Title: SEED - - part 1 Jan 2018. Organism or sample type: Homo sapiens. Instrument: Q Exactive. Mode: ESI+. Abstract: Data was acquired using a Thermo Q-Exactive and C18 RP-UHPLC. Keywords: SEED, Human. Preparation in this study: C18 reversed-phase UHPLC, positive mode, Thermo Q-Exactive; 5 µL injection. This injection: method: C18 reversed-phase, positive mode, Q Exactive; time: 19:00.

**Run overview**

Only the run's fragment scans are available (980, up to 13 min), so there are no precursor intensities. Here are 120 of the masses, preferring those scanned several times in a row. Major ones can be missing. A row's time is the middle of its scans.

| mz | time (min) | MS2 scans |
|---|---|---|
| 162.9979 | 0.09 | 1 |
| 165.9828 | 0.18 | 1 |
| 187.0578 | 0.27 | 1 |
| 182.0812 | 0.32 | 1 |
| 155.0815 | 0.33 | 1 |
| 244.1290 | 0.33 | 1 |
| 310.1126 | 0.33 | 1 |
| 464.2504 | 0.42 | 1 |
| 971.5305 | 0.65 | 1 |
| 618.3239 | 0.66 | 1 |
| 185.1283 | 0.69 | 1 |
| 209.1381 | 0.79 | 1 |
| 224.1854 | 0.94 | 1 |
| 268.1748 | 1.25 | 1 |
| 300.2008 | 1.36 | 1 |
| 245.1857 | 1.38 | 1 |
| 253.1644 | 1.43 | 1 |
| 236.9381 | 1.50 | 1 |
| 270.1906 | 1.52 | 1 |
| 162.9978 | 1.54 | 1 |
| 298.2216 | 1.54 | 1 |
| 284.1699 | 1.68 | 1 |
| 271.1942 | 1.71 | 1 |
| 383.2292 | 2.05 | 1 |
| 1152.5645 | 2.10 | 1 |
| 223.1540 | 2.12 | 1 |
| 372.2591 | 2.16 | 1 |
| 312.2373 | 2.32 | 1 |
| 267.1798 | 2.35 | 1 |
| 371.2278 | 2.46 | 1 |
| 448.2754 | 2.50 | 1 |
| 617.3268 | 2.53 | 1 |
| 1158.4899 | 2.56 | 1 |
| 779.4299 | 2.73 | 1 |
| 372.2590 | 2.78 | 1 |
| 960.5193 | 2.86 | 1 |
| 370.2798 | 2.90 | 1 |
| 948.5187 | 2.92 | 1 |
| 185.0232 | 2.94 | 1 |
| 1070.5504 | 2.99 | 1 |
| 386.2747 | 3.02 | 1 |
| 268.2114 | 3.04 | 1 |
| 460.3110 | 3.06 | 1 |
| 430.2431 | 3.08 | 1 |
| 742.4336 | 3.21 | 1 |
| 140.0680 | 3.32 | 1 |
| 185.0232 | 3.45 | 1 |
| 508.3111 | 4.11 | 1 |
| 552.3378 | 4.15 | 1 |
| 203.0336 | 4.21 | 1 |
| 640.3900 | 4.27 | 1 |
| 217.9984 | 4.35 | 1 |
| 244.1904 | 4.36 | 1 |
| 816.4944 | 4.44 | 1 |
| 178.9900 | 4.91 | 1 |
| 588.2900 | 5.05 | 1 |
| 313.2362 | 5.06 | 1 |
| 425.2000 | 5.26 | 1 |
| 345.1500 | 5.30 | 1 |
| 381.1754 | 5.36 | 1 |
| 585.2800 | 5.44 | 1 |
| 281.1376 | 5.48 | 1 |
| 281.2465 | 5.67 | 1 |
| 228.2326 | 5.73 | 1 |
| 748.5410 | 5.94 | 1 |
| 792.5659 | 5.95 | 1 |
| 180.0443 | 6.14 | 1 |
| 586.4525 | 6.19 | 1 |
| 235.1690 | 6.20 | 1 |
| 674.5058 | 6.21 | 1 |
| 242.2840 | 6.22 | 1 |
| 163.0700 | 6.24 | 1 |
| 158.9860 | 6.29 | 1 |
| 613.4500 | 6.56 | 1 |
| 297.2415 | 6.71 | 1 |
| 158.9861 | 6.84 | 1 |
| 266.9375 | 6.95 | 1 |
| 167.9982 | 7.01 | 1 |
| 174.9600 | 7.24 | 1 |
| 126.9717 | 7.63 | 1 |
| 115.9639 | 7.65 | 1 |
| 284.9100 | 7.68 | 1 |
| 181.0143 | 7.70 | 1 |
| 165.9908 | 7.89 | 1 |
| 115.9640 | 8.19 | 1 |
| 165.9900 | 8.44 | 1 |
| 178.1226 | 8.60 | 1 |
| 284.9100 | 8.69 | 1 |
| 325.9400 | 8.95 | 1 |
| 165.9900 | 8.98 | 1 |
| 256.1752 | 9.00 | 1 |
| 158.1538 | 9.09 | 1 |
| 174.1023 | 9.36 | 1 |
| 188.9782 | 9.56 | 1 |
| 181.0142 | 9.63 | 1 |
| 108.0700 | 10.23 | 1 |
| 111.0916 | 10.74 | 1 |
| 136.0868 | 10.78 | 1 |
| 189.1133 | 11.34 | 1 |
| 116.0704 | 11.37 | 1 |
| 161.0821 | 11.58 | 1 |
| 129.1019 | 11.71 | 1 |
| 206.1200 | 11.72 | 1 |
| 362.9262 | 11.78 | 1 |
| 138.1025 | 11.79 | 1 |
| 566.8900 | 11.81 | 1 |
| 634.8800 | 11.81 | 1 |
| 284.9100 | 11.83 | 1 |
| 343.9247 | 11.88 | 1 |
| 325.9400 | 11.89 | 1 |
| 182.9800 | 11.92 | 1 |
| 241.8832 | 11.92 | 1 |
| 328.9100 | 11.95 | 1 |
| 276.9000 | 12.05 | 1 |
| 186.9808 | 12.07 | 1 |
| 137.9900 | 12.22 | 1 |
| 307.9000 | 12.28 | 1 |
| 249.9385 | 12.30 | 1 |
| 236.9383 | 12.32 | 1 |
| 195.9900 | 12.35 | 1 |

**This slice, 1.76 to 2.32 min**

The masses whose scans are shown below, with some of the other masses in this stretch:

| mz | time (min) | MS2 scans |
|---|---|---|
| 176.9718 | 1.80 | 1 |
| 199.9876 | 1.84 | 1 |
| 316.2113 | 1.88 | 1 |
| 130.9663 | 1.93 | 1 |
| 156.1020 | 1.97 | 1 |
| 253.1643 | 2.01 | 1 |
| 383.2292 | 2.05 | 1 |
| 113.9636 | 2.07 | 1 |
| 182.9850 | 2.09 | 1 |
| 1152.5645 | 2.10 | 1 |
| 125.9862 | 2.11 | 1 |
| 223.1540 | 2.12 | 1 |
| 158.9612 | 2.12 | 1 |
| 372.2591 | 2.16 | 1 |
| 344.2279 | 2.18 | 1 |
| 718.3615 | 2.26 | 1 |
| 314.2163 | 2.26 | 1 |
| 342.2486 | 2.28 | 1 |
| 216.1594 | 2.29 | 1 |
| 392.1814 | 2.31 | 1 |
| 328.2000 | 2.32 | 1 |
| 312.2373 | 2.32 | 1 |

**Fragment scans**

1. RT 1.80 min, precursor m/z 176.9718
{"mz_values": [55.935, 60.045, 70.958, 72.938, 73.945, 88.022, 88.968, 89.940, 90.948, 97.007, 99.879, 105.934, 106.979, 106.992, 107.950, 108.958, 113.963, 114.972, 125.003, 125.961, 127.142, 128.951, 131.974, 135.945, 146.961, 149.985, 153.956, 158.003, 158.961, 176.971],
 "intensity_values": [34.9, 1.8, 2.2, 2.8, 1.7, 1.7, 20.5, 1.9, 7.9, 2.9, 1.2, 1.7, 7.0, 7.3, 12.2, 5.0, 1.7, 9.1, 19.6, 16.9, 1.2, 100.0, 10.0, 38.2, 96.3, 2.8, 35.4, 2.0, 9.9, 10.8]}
Reads as inorganic or metal-containing ion.

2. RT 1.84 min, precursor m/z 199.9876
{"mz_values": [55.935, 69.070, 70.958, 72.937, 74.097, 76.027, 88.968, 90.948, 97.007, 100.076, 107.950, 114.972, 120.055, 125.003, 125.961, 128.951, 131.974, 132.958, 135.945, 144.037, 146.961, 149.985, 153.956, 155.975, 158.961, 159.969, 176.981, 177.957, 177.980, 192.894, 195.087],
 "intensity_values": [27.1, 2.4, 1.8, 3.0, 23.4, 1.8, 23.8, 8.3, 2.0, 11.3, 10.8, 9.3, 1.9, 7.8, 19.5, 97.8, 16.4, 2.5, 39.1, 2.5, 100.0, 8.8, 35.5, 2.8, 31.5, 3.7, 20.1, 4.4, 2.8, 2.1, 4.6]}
Reads as inorganic or metal-containing ion.

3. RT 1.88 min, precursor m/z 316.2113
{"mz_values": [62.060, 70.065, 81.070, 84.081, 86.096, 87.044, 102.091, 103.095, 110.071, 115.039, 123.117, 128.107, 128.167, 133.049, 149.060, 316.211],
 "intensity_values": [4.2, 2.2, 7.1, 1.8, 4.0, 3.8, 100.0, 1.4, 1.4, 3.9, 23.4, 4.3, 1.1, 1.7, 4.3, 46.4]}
C16H30NO5+; most likely C16H29NO5 as [M+H]+. No structure assigned.
Fragment ions: m/z 62.060 C2H8NO+ | m/z 81.070 C6H9+ | m/z 86.096 C5H12N+ | m/z 102.091 C5H12NO+ | m/z 123.117 C9H15+ | m/z 128.107 C7H14NO+ | m/z 149.060 C9H9O2+ | m/z 316.211 C16H30NO5+ precursor
Ranked candidates for C16H29NO5 [M+H]+: COC(=O)CCC(=O)OCCN1C(C)(C)CC(O)CC1(C)C 0.11 | CC1(C)CC(OC(=O)CCCC(=O)O)CC(C)(C)N1CCO (in silico) 0.03 | COC(=O)CCC(=O)OC1CC(C)(C)N(CCO)C(C)(C)C1 (in silico) 0.03 | not listed 0.83

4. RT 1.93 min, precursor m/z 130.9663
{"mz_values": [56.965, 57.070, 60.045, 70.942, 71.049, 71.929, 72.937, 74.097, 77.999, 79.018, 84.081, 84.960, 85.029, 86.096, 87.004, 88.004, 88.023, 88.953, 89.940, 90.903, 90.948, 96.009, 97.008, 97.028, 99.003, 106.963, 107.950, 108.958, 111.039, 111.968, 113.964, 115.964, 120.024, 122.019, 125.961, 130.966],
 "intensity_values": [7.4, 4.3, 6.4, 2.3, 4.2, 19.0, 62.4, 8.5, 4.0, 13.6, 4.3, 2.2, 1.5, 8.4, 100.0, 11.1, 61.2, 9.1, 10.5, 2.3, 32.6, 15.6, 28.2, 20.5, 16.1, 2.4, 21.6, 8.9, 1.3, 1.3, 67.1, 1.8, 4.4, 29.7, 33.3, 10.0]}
Likely iron adduct ion: FeC2H5NO2+.

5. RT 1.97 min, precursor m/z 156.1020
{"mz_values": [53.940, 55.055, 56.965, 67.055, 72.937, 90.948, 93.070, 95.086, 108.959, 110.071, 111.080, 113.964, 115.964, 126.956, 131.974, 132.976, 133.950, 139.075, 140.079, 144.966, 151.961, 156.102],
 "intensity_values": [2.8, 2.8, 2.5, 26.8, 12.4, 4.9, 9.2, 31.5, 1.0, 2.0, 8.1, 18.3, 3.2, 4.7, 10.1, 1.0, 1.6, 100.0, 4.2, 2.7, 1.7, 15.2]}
Ion formula C8H14NO2+; adduct and structure open.
Fragment ions: m/z 67.055 C5H7+ | m/z 93.070 C7H9+ | m/z 95.086 C7H11+ | m/z 111.080 C7H11O+ | m/z 139.075 C8H11O2+ | m/z 156.102 C8H14NO2+ precursor

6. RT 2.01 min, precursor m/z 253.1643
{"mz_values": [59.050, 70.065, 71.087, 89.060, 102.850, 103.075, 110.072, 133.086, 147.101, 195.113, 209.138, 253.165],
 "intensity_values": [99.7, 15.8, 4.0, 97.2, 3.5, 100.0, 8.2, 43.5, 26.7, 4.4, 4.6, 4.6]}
[M+H]+, C11H24O6, COCCOCCOCCOCCOCCO, 2,5,8,11,14-Pentaoxahexadecan-16-ol [level 2].
Fragment ions: m/z 59.050 C3H7O+ | m/z 89.060 C4H9O2+ | m/z 103.075 C5H11O2+ | m/z 133.086 C6H13O3+ | m/z 147.101 C7H15O3+ | m/z 253.165 C11H25O6+ precursor

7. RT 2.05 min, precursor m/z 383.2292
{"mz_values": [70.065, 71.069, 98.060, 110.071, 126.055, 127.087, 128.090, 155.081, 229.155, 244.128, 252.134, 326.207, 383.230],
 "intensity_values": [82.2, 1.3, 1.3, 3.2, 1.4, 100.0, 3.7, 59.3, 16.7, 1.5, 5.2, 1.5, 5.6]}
C18H31N4O5+; most likely C18H30N4O5 as [M+H]+. No structure assigned.
Fragment ions: m/z 70.065 C4H8N+ | m/z 127.087 C6H11N2O+ | m/z 155.081 C7H11N2O2+ | m/z 229.155 C11H21N2O3+ | m/z 252.134 C12H18N3O3+ | m/z 383.230 C18H31N4O5+ precursor
Ranked candidates for C18H30N4O5 [M+H]+: CC(C)CC(NC(=O)C1CCCN1C(=O)C1CCCN1C(=O)CN)C(=O)O (in silico) 0.10 | CCC(C)C(NC(=O)C1CCCN1C(=O)C1CCCN1C(=O)CN)C(=O)O (in silico) 0.06 | not listed 0.84

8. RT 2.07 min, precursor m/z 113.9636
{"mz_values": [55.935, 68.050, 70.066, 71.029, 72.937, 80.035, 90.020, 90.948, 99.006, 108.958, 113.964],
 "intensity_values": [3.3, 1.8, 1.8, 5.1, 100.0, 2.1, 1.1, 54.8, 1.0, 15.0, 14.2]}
Likely iron adduct ion: FeC2H4NO+.

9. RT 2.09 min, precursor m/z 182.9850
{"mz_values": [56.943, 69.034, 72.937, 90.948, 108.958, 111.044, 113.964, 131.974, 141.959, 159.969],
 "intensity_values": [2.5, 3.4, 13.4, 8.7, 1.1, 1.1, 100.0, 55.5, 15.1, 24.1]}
Reads as inorganic or metal-containing ion.

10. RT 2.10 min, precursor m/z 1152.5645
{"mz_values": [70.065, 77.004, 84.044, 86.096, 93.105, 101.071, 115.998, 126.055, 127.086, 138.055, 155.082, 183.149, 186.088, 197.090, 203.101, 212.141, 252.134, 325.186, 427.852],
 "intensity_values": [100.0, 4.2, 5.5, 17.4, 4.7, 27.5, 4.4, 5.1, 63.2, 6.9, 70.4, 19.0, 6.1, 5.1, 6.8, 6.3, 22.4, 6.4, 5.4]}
By mass alone: 155.082 C7H11N2O2+, 138.055 C7H8NO2+, 127.086 C6H11N2O+, 126.055 C6H8NO2+, 101.071 C4H9N2O+, 86.096 C5H12N+, 84.044 C4H6NO+, 70.065 C4H8N+. Commonly read as 86.096 (leucine or isoleucine immonium), 70.065 (proline immonium), though other structures fit.

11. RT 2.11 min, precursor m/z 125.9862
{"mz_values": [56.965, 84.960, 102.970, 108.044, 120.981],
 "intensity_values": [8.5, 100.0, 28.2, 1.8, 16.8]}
Likely calcium adduct ion: CaC3H4NO2+.

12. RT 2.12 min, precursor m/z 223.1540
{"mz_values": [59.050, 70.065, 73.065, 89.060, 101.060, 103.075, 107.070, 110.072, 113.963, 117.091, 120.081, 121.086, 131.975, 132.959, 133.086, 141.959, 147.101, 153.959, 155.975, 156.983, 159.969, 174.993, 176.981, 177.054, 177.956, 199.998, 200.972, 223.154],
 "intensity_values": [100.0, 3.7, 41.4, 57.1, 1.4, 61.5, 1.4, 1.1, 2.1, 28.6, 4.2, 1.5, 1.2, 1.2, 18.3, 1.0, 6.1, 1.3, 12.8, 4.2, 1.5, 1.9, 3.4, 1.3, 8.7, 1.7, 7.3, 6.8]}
C10H23O5+; most likely C10H22O5 as [M+H]+. No structure assigned.
Fragment ions: m/z 59.050 C3H7O+ | m/z 73.065 C4H9O+ | m/z 89.060 C4H9O2+ | m/z 103.075 C5H11O2+ | m/z 117.091 C6H13O2+ | m/z 133.086 C6H13O3+ | m/z 147.101 C7H15O3+ | m/z 223.154 C10H23O5+ precursor

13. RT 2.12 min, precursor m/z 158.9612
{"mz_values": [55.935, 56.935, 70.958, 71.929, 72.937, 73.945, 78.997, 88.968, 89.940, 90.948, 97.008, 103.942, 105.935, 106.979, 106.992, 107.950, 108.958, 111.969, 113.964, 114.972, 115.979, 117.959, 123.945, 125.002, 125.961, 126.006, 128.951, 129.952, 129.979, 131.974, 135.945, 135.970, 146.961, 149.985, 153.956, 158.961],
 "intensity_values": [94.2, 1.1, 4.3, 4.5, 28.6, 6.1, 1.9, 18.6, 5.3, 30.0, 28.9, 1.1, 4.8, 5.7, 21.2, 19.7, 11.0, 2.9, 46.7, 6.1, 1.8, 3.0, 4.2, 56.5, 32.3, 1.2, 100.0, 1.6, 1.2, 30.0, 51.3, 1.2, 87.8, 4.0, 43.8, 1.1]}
Reads as inorganic or metal-containing ion.

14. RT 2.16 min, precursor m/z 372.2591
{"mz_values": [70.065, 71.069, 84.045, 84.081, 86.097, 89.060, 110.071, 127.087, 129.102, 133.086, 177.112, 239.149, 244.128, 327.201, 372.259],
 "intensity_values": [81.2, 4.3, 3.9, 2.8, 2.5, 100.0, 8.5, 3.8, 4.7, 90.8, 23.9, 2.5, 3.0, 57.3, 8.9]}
Ion formula probably C16H38NO8+.
Fragment ions: m/z 89.060 C4H9O2+ | m/z 133.086 C6H13O3+ | m/z 177.112 C8H17O4+ | m/z 327.201 C14H31O8+ | m/z 372.259 C16H38NO8+ precursor

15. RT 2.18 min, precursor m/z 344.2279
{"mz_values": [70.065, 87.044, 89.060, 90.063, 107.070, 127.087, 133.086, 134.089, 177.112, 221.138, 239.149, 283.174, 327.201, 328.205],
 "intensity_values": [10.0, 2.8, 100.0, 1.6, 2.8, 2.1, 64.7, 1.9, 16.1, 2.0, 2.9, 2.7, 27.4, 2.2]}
heptaethylene glycol, OCCOCCOCCOCCOCCOCCOCCO; C14H30O8, [M+NH4]+. No standard was run.
Fragment ions: m/z 89.060 C4H9O2+ | m/z 133.086 C6H13O3+ | m/z 177.112 C8H17O4+ | m/z 327.201 C14H31O8+
Ranked candidates for C14H30O8 [M+NH4]+: heptaethylene glycol, OCCOCCOCCOCCOCCOCCOCCO 0.96 | not listed 0.04

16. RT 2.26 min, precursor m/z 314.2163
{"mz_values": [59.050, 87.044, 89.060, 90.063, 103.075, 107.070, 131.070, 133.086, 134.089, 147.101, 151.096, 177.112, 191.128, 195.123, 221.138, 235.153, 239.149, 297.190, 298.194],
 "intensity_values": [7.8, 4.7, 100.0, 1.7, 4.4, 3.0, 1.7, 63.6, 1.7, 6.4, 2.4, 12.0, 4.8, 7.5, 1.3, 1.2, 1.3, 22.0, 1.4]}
C13H32NO7+; most likely C13H28O7 as [M+NH4]+. No structure assigned. Likely class: Organooxygen compounds.
Fragment ions: m/z 59.050 C3H7O+ | m/z 87.044 C4H7O2+ | m/z 89.060 C4H9O2+ | m/z 103.075 C5H11O2+ | m/z 133.086 C6H13O3+ | m/z 147.101 C7H15O3+ | m/z 195.123 C8H19O5+ | m/z 297.190 C13H29O7+

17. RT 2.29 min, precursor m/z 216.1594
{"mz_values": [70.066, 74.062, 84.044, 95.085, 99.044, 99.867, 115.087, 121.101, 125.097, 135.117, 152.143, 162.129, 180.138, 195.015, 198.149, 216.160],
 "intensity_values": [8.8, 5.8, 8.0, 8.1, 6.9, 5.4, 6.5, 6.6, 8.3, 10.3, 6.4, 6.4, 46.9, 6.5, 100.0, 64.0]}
C11H22NO3+; most likely C11H21NO3 as [M+H]+. No structure assigned.
Fragment ions: m/z 70.066 C4H8N+ | m/z 84.044 C4H6NO+ | m/z 95.085 C7H11+ | m/z 99.044 C5H7O2+ | m/z 121.101 C9H13+ | m/z 125.097 C8H13O+ | m/z 135.117 C10H15+ | m/z 152.143 C10H18N+ | m/z 180.138 C11H18NO+ | m/z 198.149 C11H20NO2+ | m/z 216.160 C11H22NO3+ precursor

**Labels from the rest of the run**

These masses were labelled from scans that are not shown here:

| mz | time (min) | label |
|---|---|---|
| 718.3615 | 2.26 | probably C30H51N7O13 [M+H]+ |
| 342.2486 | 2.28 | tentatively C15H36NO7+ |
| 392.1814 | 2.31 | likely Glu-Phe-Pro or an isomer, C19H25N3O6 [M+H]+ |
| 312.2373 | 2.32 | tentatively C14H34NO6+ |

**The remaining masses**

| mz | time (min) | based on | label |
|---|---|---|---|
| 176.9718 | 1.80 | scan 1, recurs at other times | probably an inorganic or metal-containing ion (perhaps background, or a peak's tail) |
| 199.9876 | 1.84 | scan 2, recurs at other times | probably an inorganic or metal-containing ion (perhaps background, or a peak's tail) |
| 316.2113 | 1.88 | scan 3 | probably C16H29NO5 [M+H]+ |
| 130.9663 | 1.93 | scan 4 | probably an iron adduct ion |
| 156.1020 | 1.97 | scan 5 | C8H14NO2+ |
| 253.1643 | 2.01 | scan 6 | putatively 2,5,8,11,14-Pentaoxahexadecan-16-ol, C11H24O6 [M+H]+, usually a lab contaminant |
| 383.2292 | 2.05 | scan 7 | probably C18H30N4O5 [M+H]+ |
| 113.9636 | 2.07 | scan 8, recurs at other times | probably an iron adduct ion (perhaps background, or a peak's tail) |
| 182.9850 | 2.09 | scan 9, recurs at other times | probably an inorganic or metal-containing ion (perhaps background, or a peak's tail) |
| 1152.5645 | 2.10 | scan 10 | unlabelled |
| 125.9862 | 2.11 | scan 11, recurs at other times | probably a calcium adduct ion (perhaps background, or a peak's tail) |
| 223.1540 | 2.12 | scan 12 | probably C10H22O5 [M+H]+ |
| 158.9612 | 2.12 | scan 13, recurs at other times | probably an inorganic or metal-containing ion (perhaps background, or a peak's tail) |
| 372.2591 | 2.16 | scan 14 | tentatively C16H38NO8+, in a PEG-type series, so probably a contaminant |
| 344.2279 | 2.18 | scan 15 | heptaethylene glycol, C14H30O8 [M+NH4]+, usually a lab contaminant |
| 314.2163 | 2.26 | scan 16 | probably C13H28O7 [M+NH4]+ |
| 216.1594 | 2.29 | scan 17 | probably C11H21NO3 [M+H]+ |
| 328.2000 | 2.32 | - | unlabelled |